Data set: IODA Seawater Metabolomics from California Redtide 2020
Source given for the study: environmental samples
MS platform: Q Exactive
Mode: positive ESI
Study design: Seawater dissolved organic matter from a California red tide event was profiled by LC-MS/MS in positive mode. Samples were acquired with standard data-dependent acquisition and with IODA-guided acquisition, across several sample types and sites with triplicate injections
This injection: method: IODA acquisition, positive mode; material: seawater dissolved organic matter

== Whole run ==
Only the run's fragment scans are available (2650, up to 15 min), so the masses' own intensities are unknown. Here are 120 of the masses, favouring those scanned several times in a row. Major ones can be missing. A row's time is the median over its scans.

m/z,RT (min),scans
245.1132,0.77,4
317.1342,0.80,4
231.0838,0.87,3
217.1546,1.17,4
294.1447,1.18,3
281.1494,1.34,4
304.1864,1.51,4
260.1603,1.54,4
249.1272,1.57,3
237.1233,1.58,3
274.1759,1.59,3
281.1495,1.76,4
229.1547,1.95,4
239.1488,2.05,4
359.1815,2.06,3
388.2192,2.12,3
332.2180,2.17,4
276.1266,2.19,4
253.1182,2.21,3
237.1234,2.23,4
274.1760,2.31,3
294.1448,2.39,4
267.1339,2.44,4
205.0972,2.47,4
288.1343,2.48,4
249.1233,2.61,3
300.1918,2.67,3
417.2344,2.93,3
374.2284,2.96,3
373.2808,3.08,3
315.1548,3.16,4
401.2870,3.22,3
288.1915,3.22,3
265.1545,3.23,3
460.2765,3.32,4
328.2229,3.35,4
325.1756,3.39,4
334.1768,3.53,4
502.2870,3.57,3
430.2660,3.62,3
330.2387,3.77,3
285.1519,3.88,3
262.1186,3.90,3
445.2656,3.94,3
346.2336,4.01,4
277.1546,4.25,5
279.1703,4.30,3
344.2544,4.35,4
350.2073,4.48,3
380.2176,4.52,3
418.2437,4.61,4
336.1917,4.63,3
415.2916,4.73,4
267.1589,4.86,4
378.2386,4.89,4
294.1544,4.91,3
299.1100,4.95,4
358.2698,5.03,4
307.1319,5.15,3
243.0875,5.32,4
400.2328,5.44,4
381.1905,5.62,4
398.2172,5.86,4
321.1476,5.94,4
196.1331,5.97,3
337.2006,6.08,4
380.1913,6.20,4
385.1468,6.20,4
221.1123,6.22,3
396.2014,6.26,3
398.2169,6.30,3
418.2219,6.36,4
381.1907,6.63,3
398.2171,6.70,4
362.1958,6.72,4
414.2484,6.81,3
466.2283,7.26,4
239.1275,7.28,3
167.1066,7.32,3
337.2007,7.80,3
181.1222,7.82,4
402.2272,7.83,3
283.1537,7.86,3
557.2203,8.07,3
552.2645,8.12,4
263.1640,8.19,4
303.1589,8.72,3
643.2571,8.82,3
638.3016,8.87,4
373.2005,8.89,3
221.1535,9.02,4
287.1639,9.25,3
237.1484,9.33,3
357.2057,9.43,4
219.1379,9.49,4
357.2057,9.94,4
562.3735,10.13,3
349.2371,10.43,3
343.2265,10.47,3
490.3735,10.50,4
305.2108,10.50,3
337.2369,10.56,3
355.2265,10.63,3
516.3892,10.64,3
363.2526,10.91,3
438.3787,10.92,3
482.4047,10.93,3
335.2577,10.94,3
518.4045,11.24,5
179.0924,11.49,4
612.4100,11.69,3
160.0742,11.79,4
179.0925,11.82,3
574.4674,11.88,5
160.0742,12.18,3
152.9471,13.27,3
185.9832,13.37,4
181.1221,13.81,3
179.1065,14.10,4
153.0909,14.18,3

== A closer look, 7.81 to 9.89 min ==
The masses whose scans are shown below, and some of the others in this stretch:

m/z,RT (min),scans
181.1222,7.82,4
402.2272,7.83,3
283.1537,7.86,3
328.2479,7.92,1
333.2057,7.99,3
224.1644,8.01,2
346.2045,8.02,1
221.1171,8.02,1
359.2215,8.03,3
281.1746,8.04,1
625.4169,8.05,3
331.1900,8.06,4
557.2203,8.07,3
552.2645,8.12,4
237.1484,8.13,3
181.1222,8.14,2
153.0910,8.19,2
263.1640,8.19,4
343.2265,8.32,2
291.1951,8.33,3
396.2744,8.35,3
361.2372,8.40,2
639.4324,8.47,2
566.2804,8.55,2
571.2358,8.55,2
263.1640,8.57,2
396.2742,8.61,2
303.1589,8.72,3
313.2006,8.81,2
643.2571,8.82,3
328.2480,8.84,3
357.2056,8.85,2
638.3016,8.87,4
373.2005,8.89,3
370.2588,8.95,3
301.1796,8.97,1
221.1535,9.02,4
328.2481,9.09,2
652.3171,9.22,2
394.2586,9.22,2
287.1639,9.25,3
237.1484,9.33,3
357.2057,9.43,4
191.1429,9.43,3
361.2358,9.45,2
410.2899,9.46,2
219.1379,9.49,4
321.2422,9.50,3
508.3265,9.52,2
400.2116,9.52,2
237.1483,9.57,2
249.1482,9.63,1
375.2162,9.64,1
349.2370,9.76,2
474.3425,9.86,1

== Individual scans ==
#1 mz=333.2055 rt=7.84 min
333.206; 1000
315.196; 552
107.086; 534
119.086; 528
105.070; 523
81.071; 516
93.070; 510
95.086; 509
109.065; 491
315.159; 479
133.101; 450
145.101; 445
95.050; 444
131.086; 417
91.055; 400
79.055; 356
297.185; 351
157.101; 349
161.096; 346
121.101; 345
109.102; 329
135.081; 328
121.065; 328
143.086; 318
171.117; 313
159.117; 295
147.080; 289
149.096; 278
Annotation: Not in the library, but it fragments like 4-Androsten-11beta-ol-3,17-dione (CC12CC(O)C3C(CCC4=CC(=O)CCC43C)C1CCC2=O) offset by +30.0106 = +CH2O. So [M+H]+ of C20H28O4. The link is tentative.
Peaks: 79.055 C6H7+; 81.071 C6H9+; 91.055 C7H7+; 93.070 C7H9+; 95.050 C6H7O+; 95.086 C7H11+; 105.070 C8H9+; 107.086 C8H11+; 109.065 C7H9O+; 109.102 C8H13+; 119.086 C9H11+; 121.065 C8H9O+; 143.086 C11H11+; 147.080 C10H11O+; 149.096 C10H13O+; 157.101 C12H13+; 159.117 C12H15+; 161.096 C11H13O+; 171.117 C13H15+; 333.206 C20H29O4+ (precursor)

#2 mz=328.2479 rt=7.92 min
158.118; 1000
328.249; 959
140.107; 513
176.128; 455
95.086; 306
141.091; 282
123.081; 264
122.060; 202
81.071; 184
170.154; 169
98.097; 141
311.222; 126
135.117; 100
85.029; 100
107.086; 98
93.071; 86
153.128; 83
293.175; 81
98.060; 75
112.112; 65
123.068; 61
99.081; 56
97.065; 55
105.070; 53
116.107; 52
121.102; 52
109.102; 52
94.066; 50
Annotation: Ion formula C18H34NO4+; adduct and structure open.
Peaks: 81.071 C6H9+; 85.029 C4H5O2+; 93.071 C7H9+; 94.066 C6H8N+; 95.086 C7H11+; 97.065 C6H9O+; 98.060 C5H8NO+; 98.097 C6H12N+; 99.081 C6H11O+; 105.070 C8H9+; 107.086 C8H11+; 109.102 C8H13+; 112.112 C7H14N+; 116.107 C6H14NO+; 122.060 C7H8NO+; 135.117 C10H15+; 140.107 C8H14NO+; 141.091 C8H13O2+; 153.128 C10H17O+; 158.118 C8H16NO2+; 170.154 C10H20NO+; 176.128 C8H18NO3+; 311.222 C18H31O4+; 328.249 C18H34NO4+ (precursor)

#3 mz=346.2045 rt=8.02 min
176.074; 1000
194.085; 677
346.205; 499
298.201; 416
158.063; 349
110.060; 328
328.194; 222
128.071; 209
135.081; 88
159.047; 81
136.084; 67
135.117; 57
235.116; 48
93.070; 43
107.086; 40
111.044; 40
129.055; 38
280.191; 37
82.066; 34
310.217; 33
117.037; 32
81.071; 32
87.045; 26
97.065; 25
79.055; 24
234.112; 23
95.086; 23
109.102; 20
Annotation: Best ion formula, uncertain: C17H32NO4S+.
Peaks: 93.070 C7H9+; 107.086 C8H11+; 110.060 C6H8NO+; 128.071 C6H10NO2+; 135.117 C10H15+; 158.063 C7H12NOS+; 159.047 C7H11O2S+; 176.074 C7H14NO2S+; 194.085 C7H16NO3S+; 235.116 C14H19OS+; 298.201 C16H28NO4+; 328.194 C17H30NO3S+; 346.205 C17H32NO4S+ (precursor)

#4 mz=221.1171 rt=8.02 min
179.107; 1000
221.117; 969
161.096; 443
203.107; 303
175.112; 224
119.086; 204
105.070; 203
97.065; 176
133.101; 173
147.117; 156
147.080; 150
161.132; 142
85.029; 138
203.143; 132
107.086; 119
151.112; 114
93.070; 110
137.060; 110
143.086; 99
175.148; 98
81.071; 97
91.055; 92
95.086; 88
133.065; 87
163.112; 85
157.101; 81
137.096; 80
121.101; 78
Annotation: C13H17O3+; most likely C13H16O3 as [M+H]+. No structure assigned.
Ranked candidates for C13H16O3 [M+H]+: CC(=O)C=CC12OC1(C)C=CC(=O)C2(C)C: 18%; none of these: 82%
Peaks: 81.071 C6H9+; 85.029 C4H5O2+; 91.055 C7H7+; 93.070 C7H9+; 95.086 C7H11+; 97.065 C6H9O+; 105.070 C8H9+; 107.086 C8H11+; 119.086 C9H11+; 133.065 C9H9O+; 137.060 C8H9O2+; 137.096 C9H13O+; 143.086 C11H11+; 147.080 C10H11O+; 147.117 C11H15+; 151.112 C10H15O+; 157.101 C12H13+; 161.096 C11H13O+; 163.112 C11H15O+; 175.112 C12H15O+; 179.107 C11H15O2+; 203.107 C13H15O2+; 221.117 C13H17O3+ (precursor)

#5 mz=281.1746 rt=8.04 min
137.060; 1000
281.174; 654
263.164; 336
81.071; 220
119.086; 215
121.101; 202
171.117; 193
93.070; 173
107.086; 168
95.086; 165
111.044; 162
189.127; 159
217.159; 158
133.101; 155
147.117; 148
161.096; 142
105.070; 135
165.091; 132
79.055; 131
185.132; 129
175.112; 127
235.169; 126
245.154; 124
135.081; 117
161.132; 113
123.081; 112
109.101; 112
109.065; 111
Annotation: C16H25O4+; most likely C16H24O4 as [M+H]+. No structure assigned.
Ranked candidates for C16H24O4 [M+H]+: CC1CCCC=CC2CC(O)CC2C(O)C=CC(=O)O1: 13%; none of these: 87%
Peaks: 79.055 C6H7+; 81.071 C6H9+; 93.070 C7H9+; 95.086 C7H11+; 105.070 C8H9+; 107.086 C8H11+; 109.065 C7H9O+; 109.101 C8H13+; 111.044 C6H7O2+; 119.086 C9H11+; 137.060 C8H9O2+; 147.117 C11H15+; 161.096 C11H13O+; 161.132 C12H17+; 165.091 C10H13O2+; 171.117 C13H15+; 175.112 C12H15O+; 185.132 C14H17+; 189.127 C13H17O+; 217.159 C15H21O+; 235.169 C15H23O2+; 245.154 C16H21O2+; 263.164 C16H23O3+; 281.174 C16H25O4+ (precursor)

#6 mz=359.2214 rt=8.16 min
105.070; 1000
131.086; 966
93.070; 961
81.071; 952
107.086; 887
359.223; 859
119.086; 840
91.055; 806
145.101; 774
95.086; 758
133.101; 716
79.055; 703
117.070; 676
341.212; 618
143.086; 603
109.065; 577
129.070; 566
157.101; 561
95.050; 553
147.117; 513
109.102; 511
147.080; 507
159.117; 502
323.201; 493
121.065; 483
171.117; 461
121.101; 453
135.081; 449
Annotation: C22H31O4+; most likely C22H30O4 as [M+H]+. No structure assigned.
Ranked candidates for C22H30O4 [M+H]+: Canrenoic acid, CC12CCC(=O)C=C1C=CC1C2CCC2(C)C1CCC2(O)CCC(=O)O: 24%; 13-epi-13-J4-NeuroP, CCC1C(=O)C=CC1C=CC(O)CC=CCC=CCC=CCCC(=O)O: 4%; none of these: 72%
Peaks: 79.055 C6H7+; 81.071 C6H9+; 91.055 C7H7+; 93.070 C7H9+; 95.050 C6H7O+; 95.086 C7H11+; 105.070 C8H9+; 107.086 C8H11+; 109.065 C7H9O+; 109.102 C8H13+; 117.070 C9H9+; 119.086 C9H11+; 121.065 C8H9O+; 129.070 C10H9+; 143.086 C11H11+; 147.080 C10H11O+; 147.117 C11H15+; 157.101 C12H13+; 159.117 C12H15+; 171.117 C13H15+; 323.201 C22H27O2+; 341.212 C22H29O3+; 359.223 C22H31O4+ (precursor)

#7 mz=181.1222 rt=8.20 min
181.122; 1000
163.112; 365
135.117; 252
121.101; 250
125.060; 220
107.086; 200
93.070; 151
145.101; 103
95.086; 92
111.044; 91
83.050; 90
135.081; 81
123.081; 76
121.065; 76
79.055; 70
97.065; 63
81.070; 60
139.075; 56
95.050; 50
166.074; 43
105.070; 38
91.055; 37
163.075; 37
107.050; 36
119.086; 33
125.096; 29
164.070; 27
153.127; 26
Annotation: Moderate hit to Dihydroactinidiolide, CC1(C)CCCC2(C)OC(=O)C=C12; C11H16O2 as [M+H]+. The formula is firmer than the structure. Compound class: Benzofurans.
Peaks: 79.055 C6H7+; 81.070 C6H9+; 91.055 C7H7+; 93.070 C7H9+; 95.086 C7H11+; 97.065 C6H9O+; 105.070 C8H9+; 107.050 C7H7O+; 107.086 C8H11+; 111.044 C6H7O2+; 119.086 C9H11+; 121.065 C8H9O+; 125.060 C7H9O2+; 135.117 C10H15+; 139.075 C8H11O2+; 153.127 C10H17O+; 163.112 C11H15O+; 181.122 C11H17O2+ (precursor)

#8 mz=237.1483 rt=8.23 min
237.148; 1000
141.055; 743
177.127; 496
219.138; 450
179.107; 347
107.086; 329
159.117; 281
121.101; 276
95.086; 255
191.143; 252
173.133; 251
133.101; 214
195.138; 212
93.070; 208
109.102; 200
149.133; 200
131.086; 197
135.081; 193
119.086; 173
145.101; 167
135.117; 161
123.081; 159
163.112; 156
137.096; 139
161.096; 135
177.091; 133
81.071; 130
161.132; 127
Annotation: Level 4: C14H20O3 | [M+H]+.
Peaks: 81.071 C6H9+; 93.070 C7H9+; 95.086 C7H11+; 107.086 C8H11+; 109.102 C8H13+; 119.086 C9H11+; 135.117 C10H15+; 137.096 C9H13O+; 141.055 C7H9O3+; 149.133 C11H17+; 159.117 C12H15+; 161.096 C11H13O+; 161.132 C12H17+; 163.112 C11H15O+; 173.133 C13H17+; 177.091 C11H13O2+; 177.127 C12H17O+; 179.107 C11H15O2+; 191.143 C13H19O+; 195.138 C12H19O2+; 219.138 C14H19O2+; 237.148 C14H21O3+ (precursor)

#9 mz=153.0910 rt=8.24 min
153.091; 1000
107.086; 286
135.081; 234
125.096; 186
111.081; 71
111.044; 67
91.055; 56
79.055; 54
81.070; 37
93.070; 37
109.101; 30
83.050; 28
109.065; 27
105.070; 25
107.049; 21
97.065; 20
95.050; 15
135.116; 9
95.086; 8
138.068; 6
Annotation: Ion formula C9H13O2+; adduct and structure open.
Peaks: 79.055 C6H7+; 81.070 C6H9+; 83.050 C5H7O+; 91.055 C7H7+; 93.070 C7H9+; 95.050 C6H7O+; 97.065 C6H9O+; 105.070 C8H9+; 107.049 C7H7O+; 107.086 C8H11+; 109.065 C7H9O+; 109.101 C8H13+; 111.044 C6H7O2+; 111.081 C7H11O+; 125.096 C8H13O+; 153.091 C9H13O2+ (precursor)

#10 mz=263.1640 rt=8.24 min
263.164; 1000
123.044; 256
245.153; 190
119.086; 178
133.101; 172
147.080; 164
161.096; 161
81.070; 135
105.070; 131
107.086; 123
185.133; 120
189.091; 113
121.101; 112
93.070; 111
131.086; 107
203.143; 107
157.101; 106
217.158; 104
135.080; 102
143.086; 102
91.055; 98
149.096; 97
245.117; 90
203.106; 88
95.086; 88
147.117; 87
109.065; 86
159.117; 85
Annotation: Ion formula C16H23O3+; adduct and structure open.
Peaks: 81.070 C6H9+; 91.055 C7H7+; 93.070 C7H9+; 95.086 C7H11+; 105.070 C8H9+; 107.086 C8H11+; 109.065 C7H9O+; 119.086 C9H11+; 123.044 C7H7O2+; 143.086 C11H11+; 147.080 C10H11O+; 147.117 C11H15+; 149.096 C10H13O+; 157.101 C12H13+; 159.117 C12H15+; 161.096 C11H13O+; 185.133 C14H17+; 189.091 C12H13O2+; 203.106 C13H15O2+; 203.143 C14H19O+; 217.158 C15H21O+; 245.153 C16H21O2+; 263.164 C16H23O3+ (precursor)

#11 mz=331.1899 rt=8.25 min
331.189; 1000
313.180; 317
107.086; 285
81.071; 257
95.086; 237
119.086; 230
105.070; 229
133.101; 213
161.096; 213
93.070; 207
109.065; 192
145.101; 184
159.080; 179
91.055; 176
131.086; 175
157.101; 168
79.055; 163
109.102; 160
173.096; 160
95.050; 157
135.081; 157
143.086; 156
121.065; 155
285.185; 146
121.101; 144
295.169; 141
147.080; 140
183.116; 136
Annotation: Ion formula C20H27O4+; adduct and structure open.
Peaks: 79.055 C6H7+; 81.071 C6H9+; 91.055 C7H7+; 93.070 C7H9+; 95.050 C6H7O+; 95.086 C7H11+; 105.070 C8H9+; 107.086 C8H11+; 109.065 C7H9O+; 109.102 C8H13+; 119.086 C9H11+; 121.065 C8H9O+; 143.086 C11H11+; 147.080 C10H11O+; 157.101 C12H13+; 159.080 C11H11O+; 161.096 C11H13O+; 173.096 C12H13O+; 183.116 C14H15+; 285.185 C19H25O2+; 295.169 C20H23O2+; 313.180 C20H25O3+; 331.189 C20H27O4+ (precursor)

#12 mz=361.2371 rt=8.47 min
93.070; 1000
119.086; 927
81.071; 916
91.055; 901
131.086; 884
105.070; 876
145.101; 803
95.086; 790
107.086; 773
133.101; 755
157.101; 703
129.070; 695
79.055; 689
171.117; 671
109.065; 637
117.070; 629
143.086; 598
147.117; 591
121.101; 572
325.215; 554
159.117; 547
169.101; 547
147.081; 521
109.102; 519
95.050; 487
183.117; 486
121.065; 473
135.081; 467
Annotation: C22H33O4+; most likely C22H32O4 as [M+H]+. No structure assigned.
Peaks: 79.055 C6H7+; 81.071 C6H9+; 91.055 C7H7+; 93.070 C7H9+; 95.050 C6H7O+; 95.086 C7H11+; 105.070 C8H9+; 107.086 C8H11+; 109.065 C7H9O+; 109.102 C8H13+; 117.070 C9H9+; 119.086 C9H11+; 121.065 C8H9O+; 129.070 C10H9+; 143.086 C11H11+; 147.081 C10H11O+; 147.117 C11H15+; 157.101 C12H13+; 159.117 C12H15+; 169.101 C13H13+; 171.117 C13H15+; 183.117 C14H15+

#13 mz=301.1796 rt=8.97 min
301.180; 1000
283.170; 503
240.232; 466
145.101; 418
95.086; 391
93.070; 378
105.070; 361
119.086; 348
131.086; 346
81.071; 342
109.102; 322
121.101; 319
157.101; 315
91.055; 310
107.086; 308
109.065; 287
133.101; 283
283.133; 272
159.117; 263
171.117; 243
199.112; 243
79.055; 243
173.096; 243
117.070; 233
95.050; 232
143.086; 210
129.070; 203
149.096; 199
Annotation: Ion formula C19H25O3+; adduct and structure open. A better scan would help confirm this.
Peaks: 79.055 C6H7+; 81.071 C6H9+; 91.055 C7H7+; 93.070 C7H9+; 95.050 C6H7O+; 95.086 C7H11+; 105.070 C8H9+; 107.086 C8H11+; 109.065 C7H9O+; 109.102 C8H13+; 117.070 C9H9+; 119.086 C9H11+; 129.070 C10H9+; 143.086 C11H11+; 149.096 C10H13O+; 157.101 C12H13+; 159.117 C12H15+; 171.117 C13H15+; 173.096 C12H13O+; 199.112 C14H15O+; 283.170 C19H23O2+; 301.180 C19H25O3+ (precursor)

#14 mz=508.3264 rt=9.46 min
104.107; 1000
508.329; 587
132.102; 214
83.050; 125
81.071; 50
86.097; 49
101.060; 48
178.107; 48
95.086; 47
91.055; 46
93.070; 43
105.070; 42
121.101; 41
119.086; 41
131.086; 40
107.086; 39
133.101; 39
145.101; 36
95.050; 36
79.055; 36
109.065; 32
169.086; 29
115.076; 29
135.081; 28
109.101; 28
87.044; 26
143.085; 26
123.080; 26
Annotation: Tentatively CCC=CCC=CCC=CCC=CCC=CCC(=O)OCC(O)COC(OCC[N+](C)(C)C)C(=O)[O-] or a related isomer (C28H45NO7, [M+H]+).
Peaks: 81.071 C6H9+; 83.050 C5H7O+; 86.097 C5H12N+; 91.055 C7H7+; 93.070 C7H9+; 95.086 C7H11+; 101.060 C5H9O2+; 104.107 C5H14NO+; 105.070 C8H9+; 119.086 C9H11+; 132.102 C6H14NO2+; 178.107 C7H16NO4+; 508.329 C28H46NO7+ (precursor)

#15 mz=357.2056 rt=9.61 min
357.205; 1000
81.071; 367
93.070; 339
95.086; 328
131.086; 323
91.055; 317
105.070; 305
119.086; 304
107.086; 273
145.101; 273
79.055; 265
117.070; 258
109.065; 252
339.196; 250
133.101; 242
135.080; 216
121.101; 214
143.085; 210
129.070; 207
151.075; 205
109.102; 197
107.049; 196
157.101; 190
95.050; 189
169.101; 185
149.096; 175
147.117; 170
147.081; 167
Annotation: Ion formula C22H29O4+; adduct and structure open.
Peaks: 79.055 C6H7+; 81.071 C6H9+; 91.055 C7H7+; 93.070 C7H9+; 95.050 C6H7O+; 95.086 C7H11+; 105.070 C8H9+; 107.049 C7H7O+; 107.086 C8H11+; 109.065 C7H9O+; 109.102 C8H13+; 117.070 C9H9+; 119.086 C9H11+; 129.070 C10H9+; 143.085 C11H11+; 147.081 C10H11O+; 147.117 C11H15+; 149.096 C10H13O+; 151.075 C9H11O2+; 157.101 C12H13+; 169.101 C13H13+; 339.196 C22H27O3+; 357.205 C22H29O4+ (precursor)

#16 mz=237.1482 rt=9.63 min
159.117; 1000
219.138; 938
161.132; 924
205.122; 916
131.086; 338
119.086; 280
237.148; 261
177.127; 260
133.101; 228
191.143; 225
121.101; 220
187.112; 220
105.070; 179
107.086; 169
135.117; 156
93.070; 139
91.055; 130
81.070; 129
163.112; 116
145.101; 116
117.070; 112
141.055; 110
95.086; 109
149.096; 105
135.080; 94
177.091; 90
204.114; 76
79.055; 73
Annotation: C14H21O3+; most likely C14H20O3 as [M+H]+. No structure assigned.
Peaks: 79.055 C6H7+; 81.070 C6H9+; 91.055 C7H7+; 93.070 C7H9+; 95.086 C7H11+; 105.070 C8H9+; 107.086 C8H11+; 117.070 C9H9+; 119.086 C9H11+; 135.117 C10H15+; 141.055 C7H9O3+; 149.096 C10H13O+; 159.117 C12H15+; 161.132 C12H17+; 163.112 C11H15O+; 177.091 C11H13O2+; 177.127 C12H17O+; 187.112 C13H15O+; 191.143 C13H19O+; 205.122 C13H17O2+; 219.138 C14H19O2+; 237.148 C14H21O3+ (precursor)

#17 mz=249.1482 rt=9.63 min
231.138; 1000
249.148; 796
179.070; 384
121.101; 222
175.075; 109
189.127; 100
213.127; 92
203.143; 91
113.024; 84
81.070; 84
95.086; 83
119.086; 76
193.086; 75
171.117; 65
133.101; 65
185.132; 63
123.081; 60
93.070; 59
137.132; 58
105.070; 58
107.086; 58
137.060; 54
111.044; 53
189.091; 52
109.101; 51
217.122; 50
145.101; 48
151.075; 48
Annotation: C15H21O3+; most likely C15H20O3 as [M+H]+. No structure assigned.
Peaks: 81.070 C6H9+; 93.070 C7H9+; 95.086 C7H11+; 105.070 C8H9+; 107.086 C8H11+; 109.101 C8H13+; 111.044 C6H7O2+; 113.024 C5H5O3+; 119.086 C9H11+; 137.060 C8H9O2+; 137.132 C10H17+; 151.075 C9H11O2+; 171.117 C13H15+; 175.075 C11H11O2+; 179.070 C10H11O3+; 185.132 C14H17+; 189.091 C12H13O2+; 189.127 C13H17O+; 193.086 C11H13O3+; 203.143 C14H19O+; 213.127 C15H17O+; 217.122 C14H17O2+; 231.138 C15H19O2+; 249.148 C15H21O3+ (precursor)

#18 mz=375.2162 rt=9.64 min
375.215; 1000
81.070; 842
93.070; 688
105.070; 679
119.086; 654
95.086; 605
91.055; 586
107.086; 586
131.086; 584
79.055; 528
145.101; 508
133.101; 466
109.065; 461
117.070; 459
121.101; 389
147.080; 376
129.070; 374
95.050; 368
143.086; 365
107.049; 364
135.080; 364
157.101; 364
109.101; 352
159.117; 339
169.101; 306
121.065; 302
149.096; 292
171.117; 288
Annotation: Ion formula C22H31O5+; adduct and structure open.
Peaks: 79.055 C6H7+; 81.070 C6H9+; 91.055 C7H7+; 93.070 C7H9+; 95.050 C6H7O+; 95.086 C7H11+; 105.070 C8H9+; 107.049 C7H7O+; 107.086 C8H11+; 109.065 C7H9O+; 109.101 C8H13+; 117.070 C9H9+; 119.086 C9H11+; 121.065 C8H9O+; 129.070 C10H9+; 143.086 C11H11+; 147.080 C10H11O+; 149.096 C10H13O+; 157.101 C12H13+; 159.117 C12H15+; 169.101 C13H13+; 171.117 C13H15+; 375.215 C22H31O5+ (precursor)

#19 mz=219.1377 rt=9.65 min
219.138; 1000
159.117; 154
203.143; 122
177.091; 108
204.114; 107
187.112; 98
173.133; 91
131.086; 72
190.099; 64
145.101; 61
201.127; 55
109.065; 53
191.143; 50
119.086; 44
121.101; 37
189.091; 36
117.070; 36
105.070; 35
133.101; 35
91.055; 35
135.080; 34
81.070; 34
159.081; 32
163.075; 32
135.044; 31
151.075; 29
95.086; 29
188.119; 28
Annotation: Elutes with scan 16, and together they fit one molecule, C14H20O3, as [M+H]+ there and [M+H-H2O]+ here. The ion is then C14H19O2+.
Peaks: 81.070 C6H9+; 91.055 C7H7+; 95.086 C7H11+; 105.070 C8H9+; 109.065 C7H9O+; 117.070 C9H9+; 119.086 C9H11+; 135.044 C8H7O2+; 151.075 C9H11O2+; 159.081 C11H11O+; 159.117 C12H15+; 163.075 C10H11O2+; 173.133 C13H17+; 177.091 C11H13O2+; 187.112 C13H15O+; 188.119 C13H16O+•; 189.091 C12H13O2+; 190.099 C12H14O2+•; 191.143 C13H19O+; 201.127 C14H17O+; 204.114 C13H16O2+•; 219.138 C14H19O2+ (precursor)

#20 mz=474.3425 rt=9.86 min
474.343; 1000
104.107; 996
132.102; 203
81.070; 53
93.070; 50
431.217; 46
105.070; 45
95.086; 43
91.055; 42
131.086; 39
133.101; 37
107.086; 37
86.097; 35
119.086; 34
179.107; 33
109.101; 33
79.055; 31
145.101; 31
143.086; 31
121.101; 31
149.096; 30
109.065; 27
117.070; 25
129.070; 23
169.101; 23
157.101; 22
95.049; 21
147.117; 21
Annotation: Candidate ion formulas, none certain: C25H48NO7+, score 0.81. Under C25H48NO7+: assigned product ions: 132.102 C6H14NO2+, 105.070 C8H9+, 104.107 C5H14NO+, 95.086 C7H11+, 93.070 C7H9+, 91.055 C7H7+, 81.070 C6H9+. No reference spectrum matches.

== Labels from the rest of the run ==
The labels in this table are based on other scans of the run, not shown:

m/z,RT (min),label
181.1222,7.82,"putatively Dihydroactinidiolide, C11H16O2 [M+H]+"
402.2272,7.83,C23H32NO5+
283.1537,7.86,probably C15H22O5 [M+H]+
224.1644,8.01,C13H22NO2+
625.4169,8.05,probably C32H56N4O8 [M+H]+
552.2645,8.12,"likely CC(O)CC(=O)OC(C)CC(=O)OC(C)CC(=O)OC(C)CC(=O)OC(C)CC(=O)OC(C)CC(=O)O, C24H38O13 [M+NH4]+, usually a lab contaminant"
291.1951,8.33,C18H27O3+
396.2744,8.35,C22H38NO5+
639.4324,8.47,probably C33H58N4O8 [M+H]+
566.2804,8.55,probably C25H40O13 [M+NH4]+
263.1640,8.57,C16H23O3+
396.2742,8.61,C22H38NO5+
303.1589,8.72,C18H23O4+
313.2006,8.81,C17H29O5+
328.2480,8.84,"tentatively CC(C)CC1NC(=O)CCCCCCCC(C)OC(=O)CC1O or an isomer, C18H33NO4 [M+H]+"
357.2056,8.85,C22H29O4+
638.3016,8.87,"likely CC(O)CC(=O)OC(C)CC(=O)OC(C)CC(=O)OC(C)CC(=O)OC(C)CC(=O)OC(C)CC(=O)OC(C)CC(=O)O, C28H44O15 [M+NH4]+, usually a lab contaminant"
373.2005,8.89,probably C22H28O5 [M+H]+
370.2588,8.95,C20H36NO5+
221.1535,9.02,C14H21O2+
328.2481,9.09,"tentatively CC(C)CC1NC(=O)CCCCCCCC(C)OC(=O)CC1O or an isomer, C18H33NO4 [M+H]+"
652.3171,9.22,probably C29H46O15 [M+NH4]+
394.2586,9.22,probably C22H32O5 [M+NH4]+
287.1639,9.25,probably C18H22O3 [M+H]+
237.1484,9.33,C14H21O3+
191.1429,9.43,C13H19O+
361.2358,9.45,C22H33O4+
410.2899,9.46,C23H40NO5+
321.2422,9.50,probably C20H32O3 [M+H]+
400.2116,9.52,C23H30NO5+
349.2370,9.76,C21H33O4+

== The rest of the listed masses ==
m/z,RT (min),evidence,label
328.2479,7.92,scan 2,C18H34NO4+
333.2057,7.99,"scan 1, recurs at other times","probably C20H28O4 [M+H]+ (perhaps background, or a peak's tail)"
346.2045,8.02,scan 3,tentatively C17H32NO4S+
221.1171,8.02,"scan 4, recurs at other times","probably C13H16O3 [M+H]+ (perhaps background, or a peak's tail)"
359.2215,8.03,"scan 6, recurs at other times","probably C22H30O4 [M+H]+ (perhaps background, or a peak's tail)"
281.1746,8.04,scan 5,probably C16H24O4 [M+H]+
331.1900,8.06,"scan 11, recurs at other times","C20H27O4+ (perhaps background, or a peak's tail)"
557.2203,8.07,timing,"probably [M+Na]+ of the molecule that gives 552.2645 (C24H38O13), usually a lab contaminant"
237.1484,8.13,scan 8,probably C14H20O3 [M+H]+
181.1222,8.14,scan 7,"tentatively Dihydroactinidiolide or an isomer, C11H16O2 [M+H]+"
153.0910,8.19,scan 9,C9H13O2+
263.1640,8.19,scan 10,C16H23O3+
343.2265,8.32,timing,probably [M+H-H2O]+ of the molecule that gives 361.2372 (C22H32O4)
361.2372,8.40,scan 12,probably C22H32O4 [M+H]+
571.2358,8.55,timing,probably [M+Na]+ of the molecule that gives 566.2804 (C25H40O13)
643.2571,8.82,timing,"probably [M+Na]+ of the molecule that gives 638.3016 (C28H44O15), usually a lab contaminant"
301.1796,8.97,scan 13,probably C19H25O3+
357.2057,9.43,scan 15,C22H29O4+
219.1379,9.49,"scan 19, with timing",probably [M+H-H2O]+ of the molecule that gives 237.1483 (C14H20O3)
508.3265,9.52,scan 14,"tentatively CCC=CCC=CCC=CCC=CCC=CCC(=O)OCC(O)COC(OCC[N+](C)(C)C)C(=O)[O-] or an isomer, C28H45NO7 [M+H]+"
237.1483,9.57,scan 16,probably C14H20O3 [M+H]+
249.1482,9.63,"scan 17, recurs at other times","probably C15H20O3 [M+H]+ (perhaps background, or a peak's tail)"
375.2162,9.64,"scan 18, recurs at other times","C22H31O5+ (perhaps background, or a peak's tail)"
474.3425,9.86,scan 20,unknown

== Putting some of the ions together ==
- At 8.12 min, 2 masses probably come from one molecule, likely CC(O)CC(=O)OC(C)CC(=O)OC(C)CC(=O)OC(C)CC(=O)OC(C)CC(=O)OC(C)CC(=O)O (C24H38O13), usually a lab contaminant: 552.2645 [M+NH4]+ and 557.2203 [M+Na]+.
- At 8.40 min, 2 masses probably come from one molecule, C22H32O4: 361.2372 [M+H]+ and 343.2265 [M+H-H2O]+.
- At 8.55 min, 2 masses probably come from one molecule, C25H40O13: 566.2804 [M+NH4]+ and 571.2358 [M+Na]+.
- At 8.87 min, 2 masses probably come from one molecule, likely CC(O)CC(=O)OC(C)CC(=O)OC(C)CC(=O)OC(C)CC(=O)OC(C)CC(=O)OC(C)CC(=O)OC(C)CC(=O)O (C28H44O15), usually a lab contaminant: 638.3016 [M+NH4]+ and 643.2571 [M+Na]+.
- At 9.57 min, 2 masses probably come from one molecule, C14H20O3: 237.1483 [M+H]+ and 219.1379 [M+H-H2O]+.